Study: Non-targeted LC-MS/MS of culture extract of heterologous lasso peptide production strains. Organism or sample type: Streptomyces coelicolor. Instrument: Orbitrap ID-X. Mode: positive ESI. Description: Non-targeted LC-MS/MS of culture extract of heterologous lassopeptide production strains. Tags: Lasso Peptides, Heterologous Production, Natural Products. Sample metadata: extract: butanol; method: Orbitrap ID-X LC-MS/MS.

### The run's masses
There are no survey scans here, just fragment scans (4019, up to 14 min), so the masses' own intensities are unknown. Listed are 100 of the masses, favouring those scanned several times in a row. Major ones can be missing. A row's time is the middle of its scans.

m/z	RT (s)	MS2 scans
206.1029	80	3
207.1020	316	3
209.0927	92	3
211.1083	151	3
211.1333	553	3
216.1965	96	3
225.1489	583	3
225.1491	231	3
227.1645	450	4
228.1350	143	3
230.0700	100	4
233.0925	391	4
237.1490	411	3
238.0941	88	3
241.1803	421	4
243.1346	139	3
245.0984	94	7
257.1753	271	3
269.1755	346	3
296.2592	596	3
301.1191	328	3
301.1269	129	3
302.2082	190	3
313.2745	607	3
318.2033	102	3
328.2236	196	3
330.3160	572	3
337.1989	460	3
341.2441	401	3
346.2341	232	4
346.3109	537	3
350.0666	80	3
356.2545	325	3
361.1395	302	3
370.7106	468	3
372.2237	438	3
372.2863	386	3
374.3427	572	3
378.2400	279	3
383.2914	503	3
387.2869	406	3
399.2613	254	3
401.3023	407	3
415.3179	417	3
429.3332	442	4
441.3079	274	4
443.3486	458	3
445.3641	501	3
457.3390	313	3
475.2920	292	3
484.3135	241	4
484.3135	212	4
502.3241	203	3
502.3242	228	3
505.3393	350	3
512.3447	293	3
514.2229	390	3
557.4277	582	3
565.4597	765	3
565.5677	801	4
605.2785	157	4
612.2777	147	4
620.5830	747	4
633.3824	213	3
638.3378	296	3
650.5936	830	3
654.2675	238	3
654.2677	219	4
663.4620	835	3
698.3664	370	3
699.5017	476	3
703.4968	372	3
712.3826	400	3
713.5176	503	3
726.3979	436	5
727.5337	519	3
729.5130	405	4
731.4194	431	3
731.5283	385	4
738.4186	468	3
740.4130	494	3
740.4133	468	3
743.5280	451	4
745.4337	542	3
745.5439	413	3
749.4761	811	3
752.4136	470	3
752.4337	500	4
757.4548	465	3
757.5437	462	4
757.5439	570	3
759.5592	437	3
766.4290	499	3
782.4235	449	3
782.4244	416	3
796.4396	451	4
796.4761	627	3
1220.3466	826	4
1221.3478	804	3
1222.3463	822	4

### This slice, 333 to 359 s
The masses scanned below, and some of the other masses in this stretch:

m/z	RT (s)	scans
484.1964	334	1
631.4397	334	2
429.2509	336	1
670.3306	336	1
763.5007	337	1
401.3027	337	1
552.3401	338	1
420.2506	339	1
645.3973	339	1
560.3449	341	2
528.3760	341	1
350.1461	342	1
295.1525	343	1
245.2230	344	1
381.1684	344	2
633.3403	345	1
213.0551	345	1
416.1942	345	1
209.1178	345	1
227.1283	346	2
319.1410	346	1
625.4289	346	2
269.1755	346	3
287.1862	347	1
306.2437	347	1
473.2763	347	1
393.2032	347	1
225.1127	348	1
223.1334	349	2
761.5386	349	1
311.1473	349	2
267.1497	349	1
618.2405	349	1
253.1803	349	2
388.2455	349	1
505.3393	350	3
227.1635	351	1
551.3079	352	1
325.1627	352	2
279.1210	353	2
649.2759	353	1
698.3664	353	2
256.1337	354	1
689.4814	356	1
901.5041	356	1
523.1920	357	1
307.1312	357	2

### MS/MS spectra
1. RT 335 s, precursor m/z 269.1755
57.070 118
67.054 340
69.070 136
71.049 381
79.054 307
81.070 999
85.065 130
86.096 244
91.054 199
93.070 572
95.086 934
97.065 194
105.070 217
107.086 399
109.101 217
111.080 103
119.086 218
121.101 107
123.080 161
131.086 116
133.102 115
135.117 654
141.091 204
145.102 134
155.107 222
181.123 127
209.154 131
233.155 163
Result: Mass differences fit 2 H2O to 233.155, C2H4O2 to 209.154. By mass alone: 155.107 C9H15O2+, 141.091 C8H13O2+, 135.117 C10H15+, 133.102 C10H13+, 123.080 C8H11O+, 121.101 C9H13+, 119.086 C9H11+, 111.080 C7H11O+, 109.101 C8H13+, 107.086 C8H11+, 105.070 C8H9+, 97.065 C6H9O+, 95.086 C7H11+, 93.070 C7H9+, 91.054 C7H7+, 86.096 C5H12N+, 85.065 C5H9O+, 81.070 C6H9+, 79.054 C6H7+, 71.049 C4H7O+, 69.070 C5H9+, 67.054 C5H7+, 57.070 C4H9+.

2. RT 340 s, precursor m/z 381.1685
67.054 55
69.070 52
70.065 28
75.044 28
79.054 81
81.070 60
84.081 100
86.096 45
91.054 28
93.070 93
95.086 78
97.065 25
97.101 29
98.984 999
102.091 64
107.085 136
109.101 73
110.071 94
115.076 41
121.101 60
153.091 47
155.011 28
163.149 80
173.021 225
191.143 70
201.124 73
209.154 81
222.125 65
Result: By mass alone: 163.149 C12H19+, 121.101 C9H13+, 110.071 C5H8N3+, 109.101 C8H13+, 107.085 C8H11+, 95.086 C7H11+, 93.070 C7H9+, 84.081 C5H10N+, 81.070 C6H9+, 79.054 C6H7+, 69.070 C5H9+, 67.054 C5H7+.

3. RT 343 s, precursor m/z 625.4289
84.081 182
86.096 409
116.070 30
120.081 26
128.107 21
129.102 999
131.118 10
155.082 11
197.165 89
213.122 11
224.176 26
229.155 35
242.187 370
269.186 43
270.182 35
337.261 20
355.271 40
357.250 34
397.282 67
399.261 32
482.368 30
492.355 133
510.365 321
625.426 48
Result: Best ion formula, uncertain: C31H57N6O7+.
Peak formulas, by exact mass: 625.426 = C31H57N6O7+ precursor; 510.365 = C26H48N5O5+ (C5H9NO2 lost); 492.355 = C26H46N5O4+ (C5H11NO3 lost); 397.282 = C20H37N4O4+; 355.271 = C18H35N4O3+; 269.186 = C14H25N2O3+; 242.187 = C12H24N3O2+; 197.165 = C11H21N2O+; 129.102 = C6H13N2O+; 86.096 = C5H12N+; 84.081 = C5H10N+

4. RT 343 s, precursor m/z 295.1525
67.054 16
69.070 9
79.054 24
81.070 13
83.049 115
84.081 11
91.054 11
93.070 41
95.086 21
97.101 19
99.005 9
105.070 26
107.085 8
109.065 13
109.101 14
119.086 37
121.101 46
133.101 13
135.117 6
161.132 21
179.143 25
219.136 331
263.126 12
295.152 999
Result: Composition C14H24NaO5+; not identified further. This ion alone may not settle the call.
Peak formulas, by exact mass: 295.152 = C14H24NaO5+ precursor; 219.136 = C12H20NaO2+ (C2H4O3 lost); 179.143 = C12H19O+ (C2H5NaO4 lost); 161.132 = C12H17+; 121.101 = C9H13+ (C5H11NaO5 lost); 119.086 = C9H11+; 109.101 = C8H13+ (C6H11NaO5 lost); 105.070 = C8H9+; 97.101 = C7H13+ (C7H11NaO5 lost); 95.086 = C7H11+; 93.070 = C7H9+; 83.049 = C5H7O+; 79.054 = C6H7+; 67.054 = C5H7+

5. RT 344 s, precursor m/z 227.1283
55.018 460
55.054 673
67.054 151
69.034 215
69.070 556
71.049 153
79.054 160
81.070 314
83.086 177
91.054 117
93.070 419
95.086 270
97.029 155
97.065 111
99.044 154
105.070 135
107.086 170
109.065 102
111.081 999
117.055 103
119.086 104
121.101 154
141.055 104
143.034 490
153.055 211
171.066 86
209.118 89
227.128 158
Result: Composition C12H19O4+; not identified further.
Peak formulas, by exact mass: 227.128 = C12H19O4+ precursor; 209.118 = C12H17O3+ (H2O lost); 171.066 = C8H11O4+ (C4H8 lost); 153.055 = C8H9O3+ (C4H10O lost); 143.034 = C6H7O4+ (C6H12 lost); 141.055 = C7H9O3+ (C5H10O lost); 121.101 = C9H13+ (C3H6O4 lost); 119.086 = C9H11+ (C3H8O4 lost); 117.055 = C5H9O3+ (C7H10O lost); 111.081 = C7H11O+ (C5H8O3 lost); 109.065 = C7H9O+ (C5H10O3 lost); 107.086 = C8H11+ (C4H8O4 lost); 105.070 = C8H9+ (C4H10O4 lost); 99.044 = C5H7O2+ (C7H12O2 lost); 97.065 = C6H9O+ (C6H10O3 lost); 97.029 = C5H5O2+ (C7H14O2 lost); 95.086 = C7H11+ (C5H8O4 lost); 93.070 = C7H9+ (C5H10O4 lost); 91.054 = C7H7+ (C5H12O4 lost); 83.086 = C6H11+ (C6H8O4 lost); 81.070 = C6H9+ (C6H10O4 lost); 79.054 = C6H7+ (C6H12O4 lost); 71.049 = C4H7O+ (C8H12O3 lost); 69.070 = C5H9+ (C7H10O4 lost); 69.034 = C4H5O+ (C8H14O3 lost); 67.054 = C5H7+ (C7H12O4 lost); 55.054 = C4H7+ (C8H12O4 lost); 55.018 = C3H3O+ (C9H16O3 lost)

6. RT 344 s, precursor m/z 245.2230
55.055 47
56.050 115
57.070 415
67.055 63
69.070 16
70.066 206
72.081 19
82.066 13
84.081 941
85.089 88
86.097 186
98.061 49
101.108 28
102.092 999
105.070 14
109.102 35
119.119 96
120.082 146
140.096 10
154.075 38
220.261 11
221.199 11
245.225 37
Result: Likely formula C13H28N2O2 ([M+H]+, ion C13H29N2O2+).
Peak formulas, by exact mass: 245.225 = C13H29N2O2+ precursor; 120.082 = C8H10N+; 119.119 = C5H15N2O+ (C8H14O lost); 102.092 = C5H12NO+ (C8H17NO lost); 98.061 = C5H8NO+; 86.097 = C5H12N+ (C8H17NO2 lost); 84.081 = C5H10N+ (C8H19NO2 lost); 70.066 = C4H8N+ (C9H21NO2 lost); 67.055 = C5H7+; 57.070 = C4H9+ (C9H20N2O2 lost); 56.050 = C3H6N+ (C10H23NO2 lost); 55.055 = C4H7+ (C9H22N2O2 lost)

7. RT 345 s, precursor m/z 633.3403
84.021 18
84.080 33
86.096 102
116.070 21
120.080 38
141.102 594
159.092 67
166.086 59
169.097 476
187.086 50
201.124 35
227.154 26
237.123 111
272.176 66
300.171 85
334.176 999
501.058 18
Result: Best ion formula, uncertain: C34H45N6O6+.
Peak formulas, by exact mass: 334.176 = C17H24N3O4+; 300.171 = C17H22N3O2+; 272.176 = C16H22N3O+; 237.123 = C12H17N2O3+; 187.086 = C11H11N2O+; 169.097 = C8H13N2O2+; 166.086 = C9H12NO2+; 159.092 = C10H11N2+; 141.102 = C7H13N2O+; 86.096 = C5H12N+
Candidates for C34H44N6O6 [M+H]+, with the chance of each: CCC(C)C1NC(=O)C(Cc2c[nH]c3ccccc23)NC(=O)C(Cc2ccccc2)NC(=O)C(CO)N(C)C(=O)C(C)N(C)C1=O (in silico) 0.10; not listed 0.90

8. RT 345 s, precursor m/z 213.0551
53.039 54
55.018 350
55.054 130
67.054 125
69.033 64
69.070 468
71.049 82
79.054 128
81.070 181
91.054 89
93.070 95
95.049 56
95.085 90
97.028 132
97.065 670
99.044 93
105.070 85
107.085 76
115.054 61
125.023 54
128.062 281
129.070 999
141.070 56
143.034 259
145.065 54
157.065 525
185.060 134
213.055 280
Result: Composition C13H9O3+; not identified further.
Peak formulas, by exact mass: 213.055 = C13H9O3+ precursor; 185.060 = C12H9O2+ (CO lost); 157.065 = C11H9O+ (C2O2 lost); 141.070 = C11H9+ (C2O3 lost); 129.070 = C10H9+ (C3O3 lost); 128.062 = C10H8+•; 125.023 = C6H5O3+ (C7H4 lost); 115.054 = C9H7+ (C4H2O3 lost); 97.028 = C5H5O2+ (C8H4O lost); 55.018 = C3H3O+ (C10H6O2 lost)

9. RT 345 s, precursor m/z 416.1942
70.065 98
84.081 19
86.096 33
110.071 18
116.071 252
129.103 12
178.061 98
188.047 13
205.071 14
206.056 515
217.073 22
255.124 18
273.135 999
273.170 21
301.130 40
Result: Likely formula C20H25N5O5 ([M+H]+, ion C20H26N5O5+). Likely class: Carboxylic acids and derivatives.
Peak formulas, by exact mass: 301.130 = C15H17N4O3+ (C5H9NO2 lost); 273.135 = C14H17N4O2+ (C6H9NO3 lost); 206.056 = C9H8N3O3+; 178.061 = C8H8N3O2+; 116.071 = C5H10NO2+; 70.065 = C4H8N+

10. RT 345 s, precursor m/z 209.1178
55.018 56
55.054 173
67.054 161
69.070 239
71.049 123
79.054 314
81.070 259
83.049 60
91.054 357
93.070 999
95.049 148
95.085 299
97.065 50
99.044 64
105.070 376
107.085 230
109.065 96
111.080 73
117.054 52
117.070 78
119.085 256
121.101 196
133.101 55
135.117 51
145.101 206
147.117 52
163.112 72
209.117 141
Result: Composition C12H17O3+; not identified further.
Peak formulas, by exact mass: 209.117 = C12H17O3+ precursor; 163.112 = C11H15O+ (CH2O2 lost); 147.117 = C11H15+ (CH2O3 lost); 145.101 = C11H13+ (CH2O2 + H2O lost); 135.117 = C10H15+ (C2H2O3 lost); 133.101 = C10H13+ (C2H4O3 lost); 121.101 = C9H13+ (C3H4O3 lost); 119.085 = C9H11+ (C3H6O3 lost); 117.070 = C9H9+ (C3H8O3 lost); 117.054 = C5H9O3+ (C7H8 lost); 111.080 = C7H11O+ (C5H6O2 lost); 109.065 = C7H9O+ (C5H8O2 lost); 107.085 = C8H11+ (C4H6O3 lost); 105.070 = C8H9+ (C4H8O3 lost); 99.044 = C5H7O2+ (C7H10O lost); 97.065 = C6H9O+ (C6H8O2 lost); 95.085 = C7H11+ (C5H6O3 lost); 95.049 = C6H7O+ (C6H10O2 lost); 93.070 = C7H9+ (C5H8O3 lost); 91.054 = C7H7+ (C5H10O3 lost); 83.049 = C5H7O+ (C7H10O2 lost); 81.070 = C6H9+ (C6H8O3 lost); 79.054 = C6H7+ (C6H10O3 lost); 71.049 = C4H7O+ (C8H10O2 lost); 69.070 = C5H9+ (C7H8O3 lost); 67.054 = C5H7+ (C7H10O3 lost); 55.054 = C4H7+ (C8H10O3 lost); 55.018 = C3H3O+ (C9H14O2 lost)

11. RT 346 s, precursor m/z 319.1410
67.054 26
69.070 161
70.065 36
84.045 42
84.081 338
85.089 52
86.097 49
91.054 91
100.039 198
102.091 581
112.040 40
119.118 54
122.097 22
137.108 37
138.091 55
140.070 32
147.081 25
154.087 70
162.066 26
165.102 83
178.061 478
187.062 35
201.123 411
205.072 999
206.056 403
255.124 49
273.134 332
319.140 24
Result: Likely formula C15H18N4O4 ([M+H]+, ion C15H19N4O4+).
Peak formulas, by exact mass: 319.140 = C15H19N4O4+ precursor; 273.134 = C14H17N4O2+ (CH2O2 lost); 255.124 = C14H15N4O+ (CH2O2 + H2O lost); 206.056 = C9H8N3O3+ (C6H11NO lost); 205.072 = C9H9N4O2+ (C6H10O2 lost); 178.061 = C8H8N3O2+ (C7H11NO2 lost); 165.102 = C9H13N2O+ (C6H6N2O3 lost); 154.087 = C8H12NO2+ (C7H7N3O2 lost); 138.091 = C8H12NO+ (C7H7N3O3 lost); 112.040 = C5H6NO2+; 102.091 = C5H12NO+; 100.039 = C4H6NO2+; 91.054 = C7H7+; 86.097 = C5H12N+; 84.081 = C5H10N+; 84.045 = C4H6NO+; 69.070 = C5H9+

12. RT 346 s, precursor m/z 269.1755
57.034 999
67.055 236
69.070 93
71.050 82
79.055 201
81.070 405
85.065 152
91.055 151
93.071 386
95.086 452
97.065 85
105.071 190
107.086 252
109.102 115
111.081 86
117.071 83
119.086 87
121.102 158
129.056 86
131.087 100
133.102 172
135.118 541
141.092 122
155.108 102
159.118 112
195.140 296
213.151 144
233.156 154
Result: Composition C15H25O4+; not identified further.
Peak formulas, by exact mass: 131.087 = C10H11+; 121.102 = C9H13+ (C6H12O4 lost); 119.086 = C9H11+ (C6H14O4 lost); 117.071 = C9H9+; 111.081 = C7H11O+ (C8H14O3 lost); 109.102 = C8H13+ (C7H12O4 lost); 107.086 = C8H11+ (C7H14O4 lost); 105.071 = C8H9+ (C7H16O4 lost); 97.065 = C6H9O+ (C9H16O3 lost); 95.086 = C7H11+ (C8H14O4 lost); 93.071 = C7H9+ (C8H16O4 lost); 91.055 = C7H7+ (C8H18O4 lost); 85.065 = C5H9O+ (C10H16O3 lost); 81.070 = C6H9+ (C9H16O4 lost); 79.055 = C6H7+ (C9H18O4 lost); 71.050 = C4H7O+ (C11H18O3 lost); 69.070 = C5H9+; 67.055 = C5H7+; 57.034 = C3H5O+

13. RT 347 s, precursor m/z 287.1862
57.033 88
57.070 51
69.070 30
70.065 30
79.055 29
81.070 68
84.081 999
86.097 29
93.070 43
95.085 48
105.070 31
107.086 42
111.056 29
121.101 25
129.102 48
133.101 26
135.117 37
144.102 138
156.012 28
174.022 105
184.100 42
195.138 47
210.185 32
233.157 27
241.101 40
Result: By mass alone: 84.081 C5H10N+, 81.070 C6H9+, 57.070 C4H9+, 57.033 C3H5O+.

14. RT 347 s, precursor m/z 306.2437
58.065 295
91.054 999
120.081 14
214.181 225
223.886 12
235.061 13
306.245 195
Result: Composition C19H32NO2+; not identified further. Likely class: Benzene and substituted derivatives.
Peak formulas, by exact mass: 306.245 = C19H32NO2+ precursor; 214.181 = C12H24NO2+ (C7H8 lost); 91.054 = C7H7+; 58.065 = C3H8N+

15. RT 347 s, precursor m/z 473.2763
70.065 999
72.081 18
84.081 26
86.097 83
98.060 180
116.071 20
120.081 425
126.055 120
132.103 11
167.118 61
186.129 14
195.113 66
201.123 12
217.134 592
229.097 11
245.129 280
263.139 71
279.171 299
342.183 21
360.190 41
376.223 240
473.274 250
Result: Likely formula C25H36N4O5 ([M+H]+, ion C25H37N4O5+). Likely class: Polypeptides.
Peak formulas, by exact mass: 473.274 = C25H37N4O5+ precursor; 376.223 = C20H30N3O4+ (C5H7NO lost); 279.171 = C15H23N2O3+ (C10H14N2O2 lost); 263.139 = C14H19N2O3+; 245.129 = C14H17N2O2+; 217.134 = C13H17N2O+; 195.113 = C10H15N2O2+; 167.118 = C9H15N2O+; 126.055 = C6H8NO2+; 120.081 = C8H10N+; 98.060 = C5H8NO+; 86.097 = C5H12N+; 70.065 = C4H8N+
Candidates for C25H36N4O5 [M+H]+, with the chance of each: CC(C)CC(NC(=O)C(Cc1ccccc1)NC(=O)C1CCCN1C(=O)C1CCCN1)C(=O)O (in silico) 0.16; CCC(C)C(NC(=O)C(Cc1ccccc1)NC(=O)C1CCCN1C(=O)C1CCCN1)C(=O)O (in silico) 0.07; not listed 0.77

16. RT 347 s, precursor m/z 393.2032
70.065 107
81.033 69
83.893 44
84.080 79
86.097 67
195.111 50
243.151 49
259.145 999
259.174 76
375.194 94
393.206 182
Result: Likely formula C20H28N2O6 ([M+H]+, ion C20H29N2O6+). Likely class: Diazanaphthalenes.
Peak formulas, by exact mass: 393.206 = C20H29N2O6+ precursor; 259.145 = C15H19N2O2+ (C5H10O4 lost); 86.097 = C5H12N+; 84.080 = C5H10N+; 81.033 = C5H5O+; 70.065 = C4H8N+
Candidates for C20H28N2O6 [M+H]+, with the chance of each: Hunanamycin A, Cc1cc2c3c(c1C)C(C)(C)CCn3c(=O)c(=O)n2CC(O)C(O)C(O)CO 0.49; Cc1cc2nc(OCC(O)C(O)C(O)CO)c(=O)n3c2c(c1C)C(C)(C)CC3 0.17; not listed 0.34

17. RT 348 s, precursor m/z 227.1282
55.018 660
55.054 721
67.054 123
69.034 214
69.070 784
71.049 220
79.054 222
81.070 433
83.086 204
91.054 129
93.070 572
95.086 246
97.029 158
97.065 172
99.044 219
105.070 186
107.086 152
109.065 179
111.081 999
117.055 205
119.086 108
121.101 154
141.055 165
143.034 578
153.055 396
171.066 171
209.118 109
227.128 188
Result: Composition C12H19O4+; not identified further.
Peak formulas, by exact mass: 227.128 = C12H19O4+ precursor; 209.118 = C12H17O3+ (H2O lost); 171.066 = C8H11O4+ (C4H8 lost); 153.055 = C8H9O3+ (C4H10O lost); 143.034 = C6H7O4+ (C6H12 lost); 141.055 = C7H9O3+ (C5H10O lost); 121.101 = C9H13+ (C3H6O4 lost); 119.086 = C9H11+ (C3H8O4 lost); 117.055 = C5H9O3+ (C7H10O lost); 111.081 = C7H11O+ (C5H8O3 lost); 109.065 = C7H9O+ (C5H10O3 lost); 107.086 = C8H11+ (C4H8O4 lost); 105.070 = C8H9+ (C4H10O4 lost); 99.044 = C5H7O2+ (C7H12O2 lost); 97.065 = C6H9O+ (C6H10O3 lost); 97.029 = C5H5O2+ (C7H14O2 lost); 95.086 = C7H11+ (C5H8O4 lost); 93.070 = C7H9+ (C5H10O4 lost); 91.054 = C7H7+ (C5H12O4 lost); 83.086 = C6H11+ (C6H8O4 lost); 81.070 = C6H9+ (C6H10O4 lost); 79.054 = C6H7+ (C6H12O4 lost); 71.049 = C4H7O+ (C8H12O3 lost); 69.070 = C5H9+ (C7H10O4 lost); 69.034 = C4H5O+ (C8H14O3 lost); 67.054 = C5H7+ (C7H12O4 lost); 55.054 = C4H7+ (C8H12O4 lost); 55.018 = C3H3O+ (C9H16O3 lost)

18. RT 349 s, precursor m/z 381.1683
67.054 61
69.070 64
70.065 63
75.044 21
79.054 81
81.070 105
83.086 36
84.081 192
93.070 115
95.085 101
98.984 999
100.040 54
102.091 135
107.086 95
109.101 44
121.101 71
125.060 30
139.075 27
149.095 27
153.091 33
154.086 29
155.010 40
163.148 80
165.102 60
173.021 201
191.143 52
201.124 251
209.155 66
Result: By mass alone: 165.102 C9H13N2O+, 163.148 C12H19+, 121.101 C9H13+, 107.086 C8H11+, 102.091 C5H12NO+, 100.040 C4H6NO2+, 95.085 C7H11+, 93.070 C7H9+, 84.081 C5H10N+, 81.070 C6H9+, 79.054 C6H7+, 70.065 C4H8N+, 69.070 C5H9+, 67.054 C5H7+.

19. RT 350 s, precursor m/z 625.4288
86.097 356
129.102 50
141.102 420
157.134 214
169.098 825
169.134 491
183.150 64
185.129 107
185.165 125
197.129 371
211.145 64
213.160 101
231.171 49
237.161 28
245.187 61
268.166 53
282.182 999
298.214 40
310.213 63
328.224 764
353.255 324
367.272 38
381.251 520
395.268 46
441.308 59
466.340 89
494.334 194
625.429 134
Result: Likely formula C31H56N6O7 ([M+H]+, ion C31H57N6O7+).
Peak formulas, by exact mass: 625.429 = C31H57N6O7+ precursor; 494.334 = C25H44N5O5+ (C6H13NO2 lost); 466.340 = C24H44N5O4+ (C7H13NO3 lost); 441.308 = C22H41N4O5+ (C9H16N2O2 lost); 381.251 = C19H33N4O4+; 328.224 = C16H30N3O4+; 310.213 = C16H28N3O3+; 282.182 = C14H24N3O3+; 268.166 = C13H22N3O3+; 245.187 = C12H25N2O3+; 231.171 = C11H23N2O3+; 213.160 = C11H21N2O2+; 211.145 = C11H19N2O2+; 197.129 = C10H17N2O2+; 185.165 = C10H21N2O+; 185.129 = C9H17N2O2+; 183.150 = C10H19N2O+; 169.134 = C9H17N2O+; 169.098 = C8H13N2O2+; 157.134 = C8H17N2O+; 141.102 = C7H13N2O+; 129.102 = C6H13N2O+; 86.097 = C5H12N+
Candidates for C31H56N6O7 [M+H]+, with the chance of each: CCC(CC)NC(=O)NC(C(=O)NC(CC(=O)N1CCCC1)C(=O)NC(CC(=O)O)C(=O)NC(CC)C(C)(C)C)C(C)(C)C 0.20; not listed 0.80

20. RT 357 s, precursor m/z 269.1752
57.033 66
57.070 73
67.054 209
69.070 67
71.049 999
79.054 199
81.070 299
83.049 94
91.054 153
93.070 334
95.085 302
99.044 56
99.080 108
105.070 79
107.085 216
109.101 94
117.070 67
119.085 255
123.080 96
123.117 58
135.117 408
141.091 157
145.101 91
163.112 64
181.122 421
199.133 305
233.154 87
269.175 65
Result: Composition C15H25O4+; not identified further.
Peak formulas, by exact mass: 269.175 = C15H25O4+ precursor; 233.154 = C15H21O2+ (2 H2O lost); 199.133 = C11H19O3+ (C4H6O lost); 181.122 = C11H17O2+ (C4H8O2 lost); 163.112 = C11H15O+ (C4H10O3 lost); 145.101 = C11H13+; 141.091 = C8H13O2+ (C7H12O2 lost); 135.117 = C10H15+ (C5H10O4 lost); 123.117 = C9H15+ (C6H10O4 lost); 123.080 = C8H11O+ (C7H14O3 lost); 119.085 = C9H11+ (C6H14O4 lost); 117.070 = C9H9+; 109.101 = C8H13+ (C7H12O4 lost); 107.085 = C8H11+ (C7H14O4 lost); 105.070 = C8H9+ (C7H16O4 lost); 99.080 = C6H11O+ (C9H14O3 lost); 99.044 = C5H7O2+ (C10H18O2 lost); 95.085 = C7H11+ (C8H14O4 lost); 93.070 = C7H9+ (C8H16O4 lost); 91.054 = C7H7+ (C8H18O4 lost); 83.049 = C5H7O+ (C10H18O3 lost); 81.070 = C6H9+ (C9H16O4 lost); 79.054 = C6H7+ (C9H18O4 lost); 71.049 = C4H7O+ (C11H18O3 lost); 69.070 = C5H9+; 67.054 = C5H7+; 57.070 = C4H9+; 57.033 = C3H5O+

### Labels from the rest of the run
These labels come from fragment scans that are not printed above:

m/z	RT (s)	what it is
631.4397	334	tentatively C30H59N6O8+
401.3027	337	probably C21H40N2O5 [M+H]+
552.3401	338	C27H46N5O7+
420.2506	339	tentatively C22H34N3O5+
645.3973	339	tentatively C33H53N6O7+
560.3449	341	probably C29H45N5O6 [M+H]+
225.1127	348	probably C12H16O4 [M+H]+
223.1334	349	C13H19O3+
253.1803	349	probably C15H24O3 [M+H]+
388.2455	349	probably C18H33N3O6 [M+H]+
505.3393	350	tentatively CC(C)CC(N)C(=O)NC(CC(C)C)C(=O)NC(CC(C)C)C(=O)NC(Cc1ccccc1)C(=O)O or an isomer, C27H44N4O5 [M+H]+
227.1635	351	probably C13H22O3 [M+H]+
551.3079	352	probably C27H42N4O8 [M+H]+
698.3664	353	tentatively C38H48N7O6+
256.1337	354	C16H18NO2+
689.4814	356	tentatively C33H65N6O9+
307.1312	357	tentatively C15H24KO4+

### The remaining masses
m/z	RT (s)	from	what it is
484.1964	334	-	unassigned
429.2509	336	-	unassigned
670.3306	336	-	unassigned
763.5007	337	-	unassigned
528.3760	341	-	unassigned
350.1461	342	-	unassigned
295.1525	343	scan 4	probably C14H24NaO5+
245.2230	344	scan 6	probably C13H28N2O2 [M+H]+
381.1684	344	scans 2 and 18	unassigned
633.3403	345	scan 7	tentatively C34H45N6O6+
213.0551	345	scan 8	C13H9O3+
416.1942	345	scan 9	probably C20H25N5O5 [M+H]+
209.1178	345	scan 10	C12H17O3+
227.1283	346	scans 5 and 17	C12H19O4+
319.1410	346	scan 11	probably C15H18N4O4 [M+H]+
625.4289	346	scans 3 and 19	probably C31H56N6O7 [M+H]+
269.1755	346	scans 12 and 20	C15H25O4+
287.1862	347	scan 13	unassigned
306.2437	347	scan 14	C19H32NO2+
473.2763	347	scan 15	probably C25H36N4O5 [M+H]+
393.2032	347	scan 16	probably C20H28N2O6 [M+H]+
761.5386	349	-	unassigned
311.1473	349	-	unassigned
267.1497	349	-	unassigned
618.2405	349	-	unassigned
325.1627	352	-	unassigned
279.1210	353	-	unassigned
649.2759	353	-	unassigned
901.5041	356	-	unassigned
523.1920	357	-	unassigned